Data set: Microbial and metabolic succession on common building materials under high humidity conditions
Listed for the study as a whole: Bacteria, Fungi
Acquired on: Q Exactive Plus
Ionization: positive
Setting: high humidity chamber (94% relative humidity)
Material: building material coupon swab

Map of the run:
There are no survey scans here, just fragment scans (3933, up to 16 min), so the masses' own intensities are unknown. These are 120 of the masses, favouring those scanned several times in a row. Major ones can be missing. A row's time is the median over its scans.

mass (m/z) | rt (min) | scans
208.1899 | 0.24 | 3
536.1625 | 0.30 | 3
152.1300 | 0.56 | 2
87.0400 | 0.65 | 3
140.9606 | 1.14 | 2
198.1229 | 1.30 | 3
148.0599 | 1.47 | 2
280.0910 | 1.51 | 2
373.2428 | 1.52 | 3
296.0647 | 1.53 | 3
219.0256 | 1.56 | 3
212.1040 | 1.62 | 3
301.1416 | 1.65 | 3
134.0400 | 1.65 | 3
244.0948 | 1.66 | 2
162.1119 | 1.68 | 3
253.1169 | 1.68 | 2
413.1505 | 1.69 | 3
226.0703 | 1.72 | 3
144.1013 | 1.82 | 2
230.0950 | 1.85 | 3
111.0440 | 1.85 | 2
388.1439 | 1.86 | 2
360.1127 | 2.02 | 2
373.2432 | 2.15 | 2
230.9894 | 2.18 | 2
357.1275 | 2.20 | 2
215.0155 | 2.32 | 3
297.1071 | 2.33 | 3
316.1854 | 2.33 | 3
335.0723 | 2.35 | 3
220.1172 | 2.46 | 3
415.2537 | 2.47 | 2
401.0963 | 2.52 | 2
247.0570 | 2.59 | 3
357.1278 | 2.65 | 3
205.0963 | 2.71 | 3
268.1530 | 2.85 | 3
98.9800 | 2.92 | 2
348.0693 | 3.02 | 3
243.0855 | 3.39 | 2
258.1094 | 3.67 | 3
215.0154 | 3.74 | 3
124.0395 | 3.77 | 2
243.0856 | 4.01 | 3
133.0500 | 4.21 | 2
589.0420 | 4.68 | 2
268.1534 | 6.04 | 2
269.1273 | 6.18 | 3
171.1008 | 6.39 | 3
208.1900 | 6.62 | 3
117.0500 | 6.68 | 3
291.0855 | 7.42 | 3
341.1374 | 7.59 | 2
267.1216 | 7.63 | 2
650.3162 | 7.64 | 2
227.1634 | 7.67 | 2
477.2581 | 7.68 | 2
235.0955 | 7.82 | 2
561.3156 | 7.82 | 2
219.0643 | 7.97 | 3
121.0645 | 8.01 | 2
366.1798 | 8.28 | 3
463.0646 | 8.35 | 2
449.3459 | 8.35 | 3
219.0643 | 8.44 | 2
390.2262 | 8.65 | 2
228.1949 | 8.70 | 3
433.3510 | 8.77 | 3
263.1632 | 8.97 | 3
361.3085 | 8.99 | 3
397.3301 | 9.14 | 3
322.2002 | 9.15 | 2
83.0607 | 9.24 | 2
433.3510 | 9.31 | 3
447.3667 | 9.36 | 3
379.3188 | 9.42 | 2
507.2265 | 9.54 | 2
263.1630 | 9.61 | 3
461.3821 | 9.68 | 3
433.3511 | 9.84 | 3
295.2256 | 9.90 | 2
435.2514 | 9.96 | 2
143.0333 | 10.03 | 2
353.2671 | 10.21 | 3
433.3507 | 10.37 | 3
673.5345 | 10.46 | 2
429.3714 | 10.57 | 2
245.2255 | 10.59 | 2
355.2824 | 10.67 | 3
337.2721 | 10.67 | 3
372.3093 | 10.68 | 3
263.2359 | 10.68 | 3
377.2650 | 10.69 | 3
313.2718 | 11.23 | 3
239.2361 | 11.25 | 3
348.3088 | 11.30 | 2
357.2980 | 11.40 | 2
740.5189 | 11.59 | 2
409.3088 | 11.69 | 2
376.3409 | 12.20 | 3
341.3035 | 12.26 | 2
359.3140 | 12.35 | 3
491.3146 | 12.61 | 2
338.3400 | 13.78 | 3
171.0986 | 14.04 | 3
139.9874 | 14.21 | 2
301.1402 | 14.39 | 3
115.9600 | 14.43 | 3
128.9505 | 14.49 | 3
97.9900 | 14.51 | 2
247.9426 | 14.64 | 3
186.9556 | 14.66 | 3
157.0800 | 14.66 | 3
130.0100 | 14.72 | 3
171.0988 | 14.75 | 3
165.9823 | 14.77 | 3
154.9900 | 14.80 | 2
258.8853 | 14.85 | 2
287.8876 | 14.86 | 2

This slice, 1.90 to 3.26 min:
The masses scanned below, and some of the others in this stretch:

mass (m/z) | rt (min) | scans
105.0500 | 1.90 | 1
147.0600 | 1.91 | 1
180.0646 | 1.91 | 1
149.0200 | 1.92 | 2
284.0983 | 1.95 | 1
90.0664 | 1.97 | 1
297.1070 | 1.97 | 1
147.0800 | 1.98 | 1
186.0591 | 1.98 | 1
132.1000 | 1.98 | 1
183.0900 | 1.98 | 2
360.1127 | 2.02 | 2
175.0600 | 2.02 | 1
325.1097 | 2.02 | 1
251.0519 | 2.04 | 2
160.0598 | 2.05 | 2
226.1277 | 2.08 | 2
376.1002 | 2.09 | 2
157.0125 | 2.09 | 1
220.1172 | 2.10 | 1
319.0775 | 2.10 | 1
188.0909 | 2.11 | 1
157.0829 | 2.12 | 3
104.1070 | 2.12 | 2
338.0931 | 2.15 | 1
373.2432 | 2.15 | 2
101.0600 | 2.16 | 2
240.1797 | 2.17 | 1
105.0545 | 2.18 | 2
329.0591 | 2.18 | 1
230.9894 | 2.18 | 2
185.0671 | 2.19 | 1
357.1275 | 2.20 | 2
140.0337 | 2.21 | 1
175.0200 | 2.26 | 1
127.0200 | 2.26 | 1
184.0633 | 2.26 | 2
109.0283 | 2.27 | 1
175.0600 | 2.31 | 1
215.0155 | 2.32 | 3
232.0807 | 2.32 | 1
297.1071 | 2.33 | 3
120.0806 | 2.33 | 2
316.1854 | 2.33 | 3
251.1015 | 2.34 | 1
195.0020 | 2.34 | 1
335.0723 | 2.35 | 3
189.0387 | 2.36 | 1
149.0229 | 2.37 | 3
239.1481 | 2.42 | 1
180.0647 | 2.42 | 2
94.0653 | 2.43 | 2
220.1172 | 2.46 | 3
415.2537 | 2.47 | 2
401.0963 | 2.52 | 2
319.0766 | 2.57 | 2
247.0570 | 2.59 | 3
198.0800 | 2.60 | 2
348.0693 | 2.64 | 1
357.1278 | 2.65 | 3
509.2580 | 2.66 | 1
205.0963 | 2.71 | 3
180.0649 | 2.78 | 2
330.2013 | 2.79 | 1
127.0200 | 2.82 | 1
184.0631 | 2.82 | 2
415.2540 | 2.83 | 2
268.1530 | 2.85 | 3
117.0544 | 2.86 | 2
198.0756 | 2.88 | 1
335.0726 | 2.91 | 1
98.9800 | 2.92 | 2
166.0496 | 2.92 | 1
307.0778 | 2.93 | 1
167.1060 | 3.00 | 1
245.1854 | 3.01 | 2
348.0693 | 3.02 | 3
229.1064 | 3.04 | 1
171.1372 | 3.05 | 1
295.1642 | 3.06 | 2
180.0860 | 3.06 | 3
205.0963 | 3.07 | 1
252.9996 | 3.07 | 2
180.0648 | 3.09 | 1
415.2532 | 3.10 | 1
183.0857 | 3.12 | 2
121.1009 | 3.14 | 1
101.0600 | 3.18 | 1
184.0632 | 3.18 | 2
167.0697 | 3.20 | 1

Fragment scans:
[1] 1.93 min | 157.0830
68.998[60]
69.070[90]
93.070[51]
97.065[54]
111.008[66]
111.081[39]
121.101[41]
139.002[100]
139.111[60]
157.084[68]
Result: Tentative composition C6H14NaO3+. A better scan would help confirm this. Much of the strong signal is not assigned to this ion.

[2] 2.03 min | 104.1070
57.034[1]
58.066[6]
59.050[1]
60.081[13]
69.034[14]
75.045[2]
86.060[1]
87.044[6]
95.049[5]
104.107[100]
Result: Composition C5H14NO+; not identified further.

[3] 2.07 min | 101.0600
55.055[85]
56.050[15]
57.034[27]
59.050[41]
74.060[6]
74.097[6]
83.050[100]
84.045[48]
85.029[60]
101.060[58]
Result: C5H9O2+; most likely C5H8O2 as [M+H]+. No structure assigned. Estimated probability 0.80.
Possible structures for C5H8O2 [M+H]+ (probability): 5-valerolactone, O=C1CCCCO1: 0.11 | 2(3H)-Furanone, dihydro-3-methyl-, (R)-, CC1CCOC1=O: 0.09 | CC1COC(=O)C1: 0.05 | Gamma-Valerolactone, CC1CCC(=O)O1: 0.03 | Tiglic acid, CC=C(C)C(=O)O: 0.03 | something else: 0.69
Fragment ions: 101.060 = precursor | 85.029 = C4H5O2+ (loss of CH4) | 83.050 = C5H7O+ (loss of H2O) | 59.050 = C3H7O+ (loss of C2H2O) | 57.034 = C3H5O+ (loss of C2H4O) | 55.055 = C4H7+ (loss of CH2O2)

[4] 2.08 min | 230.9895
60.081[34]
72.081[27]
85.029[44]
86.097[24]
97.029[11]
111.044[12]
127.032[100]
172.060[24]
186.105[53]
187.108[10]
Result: Unknown.

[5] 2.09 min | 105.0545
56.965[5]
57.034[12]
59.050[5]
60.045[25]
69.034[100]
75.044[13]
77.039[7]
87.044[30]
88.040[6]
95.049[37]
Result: C4H9O3+; most likely C4H8O3 as [M+H]+. No structure assigned. Estimated probability 0.96.
Fragment ions: 87.044 = C4H7O2+ (loss of H2O) | 75.044 = C3H7O2+ (loss of CH2O) | 69.034 = C4H5O+ (loss of 2 H2O) | 59.050 = C3H7O+ (loss of CH2O2) | 57.034 = C3H5O+ (loss of CH4O2)

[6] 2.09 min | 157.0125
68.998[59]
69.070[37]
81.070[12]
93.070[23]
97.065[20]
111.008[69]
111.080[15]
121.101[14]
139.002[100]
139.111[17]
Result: Composition C6H5O5+; not identified further. Possibly formed in the source. Estimated probability 1.00.
Fragment ions: 111.008 = C5H3O3+ (loss of CH2O2) | 68.998 = C3HO2+ (loss of C3H4O3)

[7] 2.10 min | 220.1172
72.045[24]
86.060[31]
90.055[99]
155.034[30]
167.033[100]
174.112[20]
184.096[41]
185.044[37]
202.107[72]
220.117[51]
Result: C9H18NO5+; most likely C9H17NO5 as [M+H]+. No structure assigned. Estimated probability 0.98.
Possible structures for C9H17NO5 [M+H]+ (probability): pantothenic acid, CC(C)(CO)C(O)C(=O)NCCC(=O)O: 0.13 | something else: 0.87
Fragment ions: 220.117 = precursor | 202.107 = C9H16NO4+ (loss of H2O) | 184.096 = C9H14NO3+ (loss of 2 H2O) | 174.112 = C8H16NO3+ (loss of CH2O2) | 90.055 = C3H8NO2+ | 86.060 = C4H8NO+ | 72.045 = C3H6NO+

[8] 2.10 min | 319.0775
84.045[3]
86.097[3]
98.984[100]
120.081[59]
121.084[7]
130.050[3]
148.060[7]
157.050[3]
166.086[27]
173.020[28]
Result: Losses from the precursor: C6H10O4 to 173.020.

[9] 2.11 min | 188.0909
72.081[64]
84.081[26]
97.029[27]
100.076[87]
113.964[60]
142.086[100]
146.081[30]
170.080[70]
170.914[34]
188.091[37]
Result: C8H14NO4+; most likely C8H13NO4 as [M+H]+. No structure assigned. Estimated probability 0.84.
Possible structures for C8H13NO4 [M+H]+ (probability): 3-methyl-2-(2-oxopropanoylamino)butanoic acid, CC(=O)C(=O)NC(C(=O)O)C(C)C: 0.05 | 3-hydroxy-2-(3-methylbut-2-enoylamino)propanoic acid, CC(C)=CC(=O)NC(CO)C(=O)O: 0.04 | 2-(2-oxopentanoylamino)propanoic acid, CCCC(=O)C(=O)NC(C)C(=O)O: 0.03 | something else: 0.88
Fragment ions: 188.091 = precursor | 170.080 = C8H12NO3+ (loss of H2O) | 146.081 = C6H12NO3+ (loss of C2H2O) | 142.086 = C7H12NO2+ (loss of CH2O2) | 100.076 = C5H10NO+ (loss of C3H4O3) | 97.029 = C5H5O2+ (loss of C3H9NO2) | 84.081 = C5H10N+ | 72.081 = C4H10N+

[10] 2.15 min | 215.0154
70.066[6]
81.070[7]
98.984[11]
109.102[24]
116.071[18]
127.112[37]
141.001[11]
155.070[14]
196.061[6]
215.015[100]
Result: No confident match or formula.

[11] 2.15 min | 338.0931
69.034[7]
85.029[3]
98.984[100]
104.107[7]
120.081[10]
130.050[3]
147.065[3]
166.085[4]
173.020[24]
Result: Small ions: 120.081 C8H10N+, 104.107 C5H14NO+, 69.034 C4H5O+.

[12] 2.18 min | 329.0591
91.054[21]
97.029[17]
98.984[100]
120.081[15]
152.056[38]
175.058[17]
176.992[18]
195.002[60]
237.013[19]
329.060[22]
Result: Small ions: 120.081 C8H10N+, 97.029 C5H5O2+, 91.054 C7H7+. Often a marker: 91.054 (benzyl or tropylium); isomers are possible.

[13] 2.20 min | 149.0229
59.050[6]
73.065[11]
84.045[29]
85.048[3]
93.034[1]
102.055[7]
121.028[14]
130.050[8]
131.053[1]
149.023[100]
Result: Tentative composition C8H5O3+.

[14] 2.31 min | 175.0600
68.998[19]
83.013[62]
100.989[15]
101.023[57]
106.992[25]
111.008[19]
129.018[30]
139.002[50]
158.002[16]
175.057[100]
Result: Losses from the precursor: C2H6O to 129.018. Small ions: 101.023 C4H5O3+, 83.013 C4H3O2+.

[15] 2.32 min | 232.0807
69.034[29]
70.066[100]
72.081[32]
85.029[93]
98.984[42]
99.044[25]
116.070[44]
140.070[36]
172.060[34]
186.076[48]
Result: C9H14NO6+; most likely C9H13NO6 as [M+H]+. No structure assigned. Estimated probability 0.84.
Possible structures for C9H13NO6 [M+H]+ (probability): O=C(O)C(O)CC(=O)N1CCCC1C(=O)O: 0.10 | O=C(O)CC(O)C(=O)N1CCCC1C(=O)O (in silico): 0.09 | O=C(O)CC(C(=O)O)N1CCCC1C(=O)O: 0.06 | something else: 0.75
Fragment ions: 186.076 = C8H12NO4+ (loss of CH2O2) | 172.060 = C7H10NO4+ (loss of C2H4O2) | 140.070 = C7H10NO2+ (loss of C2H4O4) | 116.070 = C5H10NO2+ | 99.044 = C5H7O2+ | 85.029 = C4H5O2+ | 72.081 = C4H10N+ | 70.066 = C4H8N+ | 69.034 = C4H5O+

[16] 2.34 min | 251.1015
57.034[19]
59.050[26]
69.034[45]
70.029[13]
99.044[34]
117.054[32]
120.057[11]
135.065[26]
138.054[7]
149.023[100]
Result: C12H15N2O4+; most likely C12H14N2O4 as [M+H]+. No structure assigned. Estimated probability 0.81.
Fragment ions: 149.023 = C8H5O3+ | 138.054 = C7H8NO2+ | 135.065 = C5H11O4+ | 120.057 = C8H8O+• | 117.054 = C5H9O3+ | 99.044 = C5H7O2+ | 70.029 = C3H4NO+ | 69.034 = C4H5O+ | 59.050 = C3H7O+ | 57.034 = C3H5O+

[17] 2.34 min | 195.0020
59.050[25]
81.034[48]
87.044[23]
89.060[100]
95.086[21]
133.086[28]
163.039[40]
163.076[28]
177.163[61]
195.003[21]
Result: Tentative composition C3H9NaO6P+. Another ion of the same compound would help confirm this. Much of the strong signal is not assigned to this ion.

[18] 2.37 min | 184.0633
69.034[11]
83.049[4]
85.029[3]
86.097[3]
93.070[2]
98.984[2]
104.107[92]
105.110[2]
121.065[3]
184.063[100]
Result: Composition C5H14NO4S+; not identified further. Estimated probability 1.00. Class: Organic sulfuric acids and derivatives.
Fragment ions: 184.063 = precursor | 104.107 = C5H14NO+ (loss of SO3) | 83.049 = C5H7O+ | 69.034 = C4H5O+

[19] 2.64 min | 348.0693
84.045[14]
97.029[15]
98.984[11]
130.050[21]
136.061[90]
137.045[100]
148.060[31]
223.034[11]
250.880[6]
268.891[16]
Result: C10H15N5O7P+; most likely C10H14N5O7P as [M+H]+. No structure assigned. Estimated probability 0.95. Class: Purine nucleotides.
Possible structures for C10H14N5O7P [M+H]+ (probability): 2'-Adenylic acid, Nc1ncnc2c1ncn2C1OC(CO)C(O)C1OP(=O)(O)O: 0.48 | 3'-AMP, Nc1ncnc2c1ncn2C1OC(CO)C(OP(=O)(O)O)C1O: 0.12 | Nc1ncnc2c1ncn2C1OC(CO)C2OP(O)(O)(O)OC21: 0.06 | adenosine 5'-monophosphate, Nc1ncnc2c1ncn2C1OC(COP(=O)(O)O)C(O)C1O: 0.04 | Nc1ncnc2c1ncn2C1OC(CO)C(O)(P(=O)(O)O)C1O: 0.04 | something else: 0.26
Fragment ions: 148.060 = C5H10NO4+ | 137.045 = C5H5N4O+ | 136.061 = C5H6N5+ | 130.050 = C5H8NO3+ | 98.984 = H4O4P+ | 97.029 = C5H5O2+ | 84.045 = C4H6NO+

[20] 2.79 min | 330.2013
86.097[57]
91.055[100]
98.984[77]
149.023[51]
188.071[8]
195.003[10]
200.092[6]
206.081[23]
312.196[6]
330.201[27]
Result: Small ions: 91.055 C7H7+, 86.097 C5H12N+. Often a marker: 91.055 (benzyl or tropylium), 86.097 (leucine or isoleucine immonium); isomers are possible.

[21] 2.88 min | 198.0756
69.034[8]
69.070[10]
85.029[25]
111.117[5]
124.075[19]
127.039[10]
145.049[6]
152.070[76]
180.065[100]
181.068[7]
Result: C9H12NO4+; most likely C9H11NO4 as [M+H]+. No structure assigned. Estimated probability 0.86.
Fragment ions: 180.065 = C9H10NO3+ (loss of H2O) | 152.070 = C8H10NO2+ (loss of CH2O2) | 145.049 = C6H9O4+ (loss of C3H3N) | 127.039 = C6H7O3+ (loss of C3H5NO) | 124.075 = C7H10NO+ (loss of C2H2O3) | 85.029 = C4H5O2+ | 69.070 = C5H9+ | 69.034 = C4H5O+

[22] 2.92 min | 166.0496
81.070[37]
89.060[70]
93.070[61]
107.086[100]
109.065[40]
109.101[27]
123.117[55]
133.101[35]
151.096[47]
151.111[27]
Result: Small ions: 89.060 C4H9O2+. Often a marker: 89.060 (polyethylene glycol unit); isomers are possible.

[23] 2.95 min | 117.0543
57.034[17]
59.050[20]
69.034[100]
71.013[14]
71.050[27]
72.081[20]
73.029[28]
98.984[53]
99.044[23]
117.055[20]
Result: Composition C5H9O3+; not identified further. Estimated probability 1.00.
Fragment ions: 117.055 = precursor | 99.044 = C5H7O2+ (loss of H2O) | 73.029 = C3H5O2+ (loss of C2H4O) | 71.050 = C4H7O+ (loss of CH2O2) | 71.013 = C3H3O2+ (loss of C2H6O) | 69.034 = C4H5O+ (loss of CH4O2) | 59.050 = C3H7O+ (loss of C2H2O2) | 57.034 = C3H5O+ (loss of C2H4O2)

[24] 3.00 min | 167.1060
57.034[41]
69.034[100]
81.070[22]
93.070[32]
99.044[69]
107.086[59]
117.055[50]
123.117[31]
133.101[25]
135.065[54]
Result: Composition C10H15O2+; not identified further. Estimated probability 0.98.
Fragment ions: 123.117 = C9H15+ (loss of CO2) | 107.086 = C8H11+ (loss of C2H4O2) | 99.044 = C5H7O2+ (loss of C5H8) | 93.070 = C7H9+ (loss of C3H6O2) | 81.070 = C6H9+ (loss of C4H6O2) | 69.034 = C4H5O+ (loss of C6H10O) | 57.034 = C3H5O+

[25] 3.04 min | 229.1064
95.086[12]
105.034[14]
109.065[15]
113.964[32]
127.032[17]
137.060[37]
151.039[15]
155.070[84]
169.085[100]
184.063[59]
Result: C11H17O5+; most likely C11H16O5 as [M+H]+. No structure assigned. Estimated probability 0.91.
Fragment ions: 169.085 = C9H13O3+ (loss of C2H4O2) | 155.070 = C8H11O3+ (loss of C3H6O2) | 151.039 = C8H7O3+ | 137.060 = C8H9O2+ (loss of C3H8O3) | 109.065 = C7H9O+ | 105.034 = C7H5O+ | 95.086 = C7H11+

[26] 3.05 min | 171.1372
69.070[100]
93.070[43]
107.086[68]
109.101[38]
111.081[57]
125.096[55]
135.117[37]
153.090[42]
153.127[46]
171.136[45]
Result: Composition C10H19O2+; not identified further. Estimated probability 1.00.
Fragment ions: 171.136 = precursor | 153.127 = C10H17O+ (loss of H2O) | 135.117 = C10H15+ (loss of 2 H2O) | 125.096 = C8H13O+ (loss of C2H6O) | 111.081 = C7H11O+ (loss of C3H8O) | 109.101 = C8H13+ (loss of C2H6O2) | 107.086 = C8H11+ | 93.070 = C7H9+ | 69.070 = C5H9+

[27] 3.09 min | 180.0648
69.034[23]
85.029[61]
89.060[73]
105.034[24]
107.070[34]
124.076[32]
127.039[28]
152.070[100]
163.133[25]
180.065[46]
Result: Composition C9H10NO3+; not identified further. Estimated probability 0.93.
Fragment ions: 180.065 = precursor | 152.070 = C8H10NO2+ (loss of CO) | 127.039 = C6H7O3+ (loss of C3H3N) | 124.076 = C7H10NO+ (loss of C2O2) | 105.034 = C7H5O+ (loss of C2H5NO2) | 85.029 = C4H5O2+ (loss of C5H5NO) | 69.034 = C4H5O+

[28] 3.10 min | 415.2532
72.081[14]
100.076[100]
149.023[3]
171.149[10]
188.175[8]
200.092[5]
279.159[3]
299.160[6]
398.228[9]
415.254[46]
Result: C19H35N4O6+; most likely C19H34N4O6 as [M+H]+. No structure assigned. Estimated probability 0.95.
Fragment ions: 415.254 = precursor | 398.228 = C19H32N3O6+ (loss of NH3) | 299.160 = C14H23N2O5+ | 200.092 = C9H14NO4+ | 188.175 = C9H22N3O+ | 171.149 = C9H19N2O+ | 100.076 = C5H10NO+ | 72.081 = C4H10N+

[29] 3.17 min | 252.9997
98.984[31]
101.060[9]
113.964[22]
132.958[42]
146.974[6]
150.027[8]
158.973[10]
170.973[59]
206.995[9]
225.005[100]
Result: Losses from the precursor: CO to 225.005. Small ions: 101.060 C5H9O2+.

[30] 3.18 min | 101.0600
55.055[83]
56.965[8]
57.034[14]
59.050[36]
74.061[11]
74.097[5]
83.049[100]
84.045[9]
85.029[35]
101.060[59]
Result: C5H9O2+; most likely C5H8O2 as [M+H]+. No structure assigned. Estimated probability 0.98.
Possible structures for C5H8O2 [M+H]+ (probability): Acetylacetone, CC(=O)CC(C)=O: 0.35 | 4-Oxopentanal, CC(=O)CCC=O: 0.10 | Glutaraldehyde, O=CCCCC=O: 0.09 | something else: 0.46
Fragment ions: 101.060 = precursor | 85.029 = C4H5O2+ (loss of CH4) | 83.049 = C5H7O+ (loss of H2O) | 59.050 = C3H7O+ (loss of C2H2O) | 57.034 = C3H5O+ (loss of C2H4O) | 55.055 = C4H7+ (loss of CH2O2)

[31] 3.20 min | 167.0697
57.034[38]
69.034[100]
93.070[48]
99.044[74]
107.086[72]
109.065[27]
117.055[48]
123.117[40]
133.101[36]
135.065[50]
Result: Composition C9H11O3+; not identified further. Estimated probability 0.98.
Fragment ions: 117.055 = C5H9O3+ (loss of C4H2) | 109.065 = C7H9O+ (loss of C2H2O2) | 99.044 = C5H7O2+ (loss of C4H4O) | 93.070 = C7H9+ (loss of C2H2O3) | 69.034 = C4H5O+ (loss of C5H6O2) | 57.034 = C3H5O+

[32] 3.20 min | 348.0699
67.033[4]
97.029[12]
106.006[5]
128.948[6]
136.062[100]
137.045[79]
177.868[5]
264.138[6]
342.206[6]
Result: [M+H]+ of C10H14N5O7P; probably adenosine 5'-monophosphate, Nc1ncnc2c1ncn2C1OC(COP(=O)(O)O)C(O)C1O or a near isomer. Estimated probability 0.87. Class: Purine nucleotides.
Possible structures for C10H14N5O7P [M+H]+ (probability): adenosine 5'-monophosphate, Nc1ncnc2c1ncn2C1OC(COP(=O)(O)O)C(O)C1O: 0.43 | 2'-Adenylic acid, Nc1ncnc2c1ncn2C1OC(CO)C(O)C1OP(=O)(O)O: 0.04 | 3'-AMP, Nc1ncnc2c1ncn2C1OC(CO)C(OP(=O)(O)O)C1O: 0.03 | something else: 0.50
Fragment ions: 137.045 = C5H5N4O+ | 136.062 = C5H6N5+ | 97.029 = C5H5O2+

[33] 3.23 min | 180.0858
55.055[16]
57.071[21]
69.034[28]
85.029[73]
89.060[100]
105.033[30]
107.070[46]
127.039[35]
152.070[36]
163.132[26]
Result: C6H14NO5+; most likely C6H10O5 as [M+NH4]+. No structure assigned. Estimated probability 0.94.
Possible structures for C6H10O5 [M+NH4]+ (probability): 1,6-anhydro-b-glucose, OC1C2COC(O2)C(O)C1O: 0.49 | 3,6-anhydro-galactose, OC1OC2COC(C1O)C2O: 0.08 | 1,5-Anhydro-fructose, O=C1COC(CO)C(O)C1O: 0.04 | something else: 0.39
Fragment ions: 127.039 = C6H7O3+ (loss of 2 H2O + NH3) | 107.070 = C4H11O3+ (loss of C2H3NO2) | 89.060 = C4H9O2+ (loss of C2H5NO3) | 85.029 = C4H5O2+ | 69.034 = C4H5O+ | 57.071 = C4H9+ | 55.055 = C4H7+

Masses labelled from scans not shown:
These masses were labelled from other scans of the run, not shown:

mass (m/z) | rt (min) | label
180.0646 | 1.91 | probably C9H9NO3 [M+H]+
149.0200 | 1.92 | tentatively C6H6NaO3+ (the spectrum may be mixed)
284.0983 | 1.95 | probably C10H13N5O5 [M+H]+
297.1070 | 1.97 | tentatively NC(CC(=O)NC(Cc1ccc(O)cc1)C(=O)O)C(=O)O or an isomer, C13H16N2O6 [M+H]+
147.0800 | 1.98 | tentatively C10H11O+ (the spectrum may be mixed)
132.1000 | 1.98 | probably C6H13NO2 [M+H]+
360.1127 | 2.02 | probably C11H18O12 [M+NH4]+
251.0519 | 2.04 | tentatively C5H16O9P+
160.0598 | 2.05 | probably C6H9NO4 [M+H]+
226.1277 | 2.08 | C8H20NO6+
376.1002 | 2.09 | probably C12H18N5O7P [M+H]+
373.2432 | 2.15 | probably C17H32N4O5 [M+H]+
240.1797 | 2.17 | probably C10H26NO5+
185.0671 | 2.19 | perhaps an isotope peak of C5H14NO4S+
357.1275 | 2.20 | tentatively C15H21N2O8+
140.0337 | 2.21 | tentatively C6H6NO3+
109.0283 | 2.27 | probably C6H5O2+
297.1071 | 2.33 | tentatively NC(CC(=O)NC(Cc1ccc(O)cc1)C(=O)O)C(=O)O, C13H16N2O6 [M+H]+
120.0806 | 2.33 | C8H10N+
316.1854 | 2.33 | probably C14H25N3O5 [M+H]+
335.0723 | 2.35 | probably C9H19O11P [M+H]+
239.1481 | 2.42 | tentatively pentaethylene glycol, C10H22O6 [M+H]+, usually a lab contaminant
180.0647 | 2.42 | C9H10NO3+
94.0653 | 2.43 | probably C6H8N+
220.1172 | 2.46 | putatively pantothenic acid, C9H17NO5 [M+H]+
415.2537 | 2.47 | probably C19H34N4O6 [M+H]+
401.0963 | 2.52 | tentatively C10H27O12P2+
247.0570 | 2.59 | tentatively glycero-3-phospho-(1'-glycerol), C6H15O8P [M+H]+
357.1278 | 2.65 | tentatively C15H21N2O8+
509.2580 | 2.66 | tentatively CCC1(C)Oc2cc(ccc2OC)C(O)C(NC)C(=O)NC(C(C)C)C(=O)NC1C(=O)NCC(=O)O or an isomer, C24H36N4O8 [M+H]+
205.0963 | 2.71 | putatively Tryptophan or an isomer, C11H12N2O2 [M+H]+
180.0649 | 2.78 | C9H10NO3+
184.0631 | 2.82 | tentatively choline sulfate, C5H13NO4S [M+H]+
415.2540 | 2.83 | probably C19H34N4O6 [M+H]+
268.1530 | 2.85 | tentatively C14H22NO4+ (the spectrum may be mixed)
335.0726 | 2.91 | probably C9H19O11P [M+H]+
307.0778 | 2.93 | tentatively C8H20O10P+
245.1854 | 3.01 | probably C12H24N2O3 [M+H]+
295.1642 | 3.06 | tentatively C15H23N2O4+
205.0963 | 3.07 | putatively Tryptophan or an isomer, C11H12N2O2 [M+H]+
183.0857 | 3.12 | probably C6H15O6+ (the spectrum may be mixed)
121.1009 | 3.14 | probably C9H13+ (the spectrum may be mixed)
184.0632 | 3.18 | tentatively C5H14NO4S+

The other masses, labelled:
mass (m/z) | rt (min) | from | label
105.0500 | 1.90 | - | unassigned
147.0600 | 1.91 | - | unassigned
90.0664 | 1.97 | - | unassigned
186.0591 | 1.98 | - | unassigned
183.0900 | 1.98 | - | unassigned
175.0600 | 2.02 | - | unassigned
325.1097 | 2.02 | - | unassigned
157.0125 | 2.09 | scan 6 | C6H5O5+
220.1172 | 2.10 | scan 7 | probably C9H17NO5 [M+H]+
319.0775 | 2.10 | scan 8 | unassigned
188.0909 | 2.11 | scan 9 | probably C8H13NO4 [M+H]+
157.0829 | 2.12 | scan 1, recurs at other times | tentatively C6H14NaO3+ (the spectrum may be mixed) (perhaps background, or a peak's tail)
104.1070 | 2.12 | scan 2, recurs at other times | probably C5H14NO+ (perhaps background, or a peak's tail)
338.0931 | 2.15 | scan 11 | unassigned
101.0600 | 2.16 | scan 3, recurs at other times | probably C5H8O2 [M+H]+ (perhaps background, or a peak's tail)
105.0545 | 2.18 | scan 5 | probably C4H8O3 [M+H]+
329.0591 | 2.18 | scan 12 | unassigned
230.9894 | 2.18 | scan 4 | unassigned
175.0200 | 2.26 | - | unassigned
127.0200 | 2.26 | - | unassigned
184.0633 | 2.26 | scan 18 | C5H14NO4S+
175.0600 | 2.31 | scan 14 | unassigned
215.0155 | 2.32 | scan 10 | unassigned
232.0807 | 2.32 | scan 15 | probably C9H13NO6 [M+H]+
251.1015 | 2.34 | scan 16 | probably C12H14N2O4 [M+H]+
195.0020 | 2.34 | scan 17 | tentatively C3H9NaO6P+ (the spectrum may be mixed)
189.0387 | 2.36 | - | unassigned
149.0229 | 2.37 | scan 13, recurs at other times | tentatively C8H5O3+ (perhaps background, or a peak's tail)
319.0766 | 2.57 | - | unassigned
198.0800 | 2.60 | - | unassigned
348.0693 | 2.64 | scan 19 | probably C10H14N5O7P [M+H]+
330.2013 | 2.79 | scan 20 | unassigned
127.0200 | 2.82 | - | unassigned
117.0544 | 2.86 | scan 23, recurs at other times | C5H9O3+ (perhaps background, or a peak's tail)
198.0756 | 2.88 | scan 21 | probably C9H11NO4 [M+H]+
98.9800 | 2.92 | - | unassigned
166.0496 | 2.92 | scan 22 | unassigned
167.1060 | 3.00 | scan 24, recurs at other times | C10H15O2+ (perhaps background, or a peak's tail)
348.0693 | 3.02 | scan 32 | likely adenosine 5'-monophosphate or an isomer, C10H14N5O7P [M+H]+
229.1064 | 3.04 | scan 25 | probably C11H16O5 [M+H]+
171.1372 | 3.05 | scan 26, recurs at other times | C10H19O2+ (perhaps background, or a peak's tail)
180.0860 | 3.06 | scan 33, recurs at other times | probably C6H10O5 [M+NH4]+ (perhaps background, or a peak's tail)
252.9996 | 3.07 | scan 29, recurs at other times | unassigned (perhaps background, or a peak's tail)
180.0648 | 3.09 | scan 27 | C9H10NO3+
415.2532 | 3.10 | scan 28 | probably C19H34N4O6 [M+H]+
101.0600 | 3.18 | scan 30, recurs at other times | probably C5H8O2 [M+H]+ (perhaps background, or a peak's tail)
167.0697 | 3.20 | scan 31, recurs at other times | C9H11O3+ (perhaps background, or a peak's tail)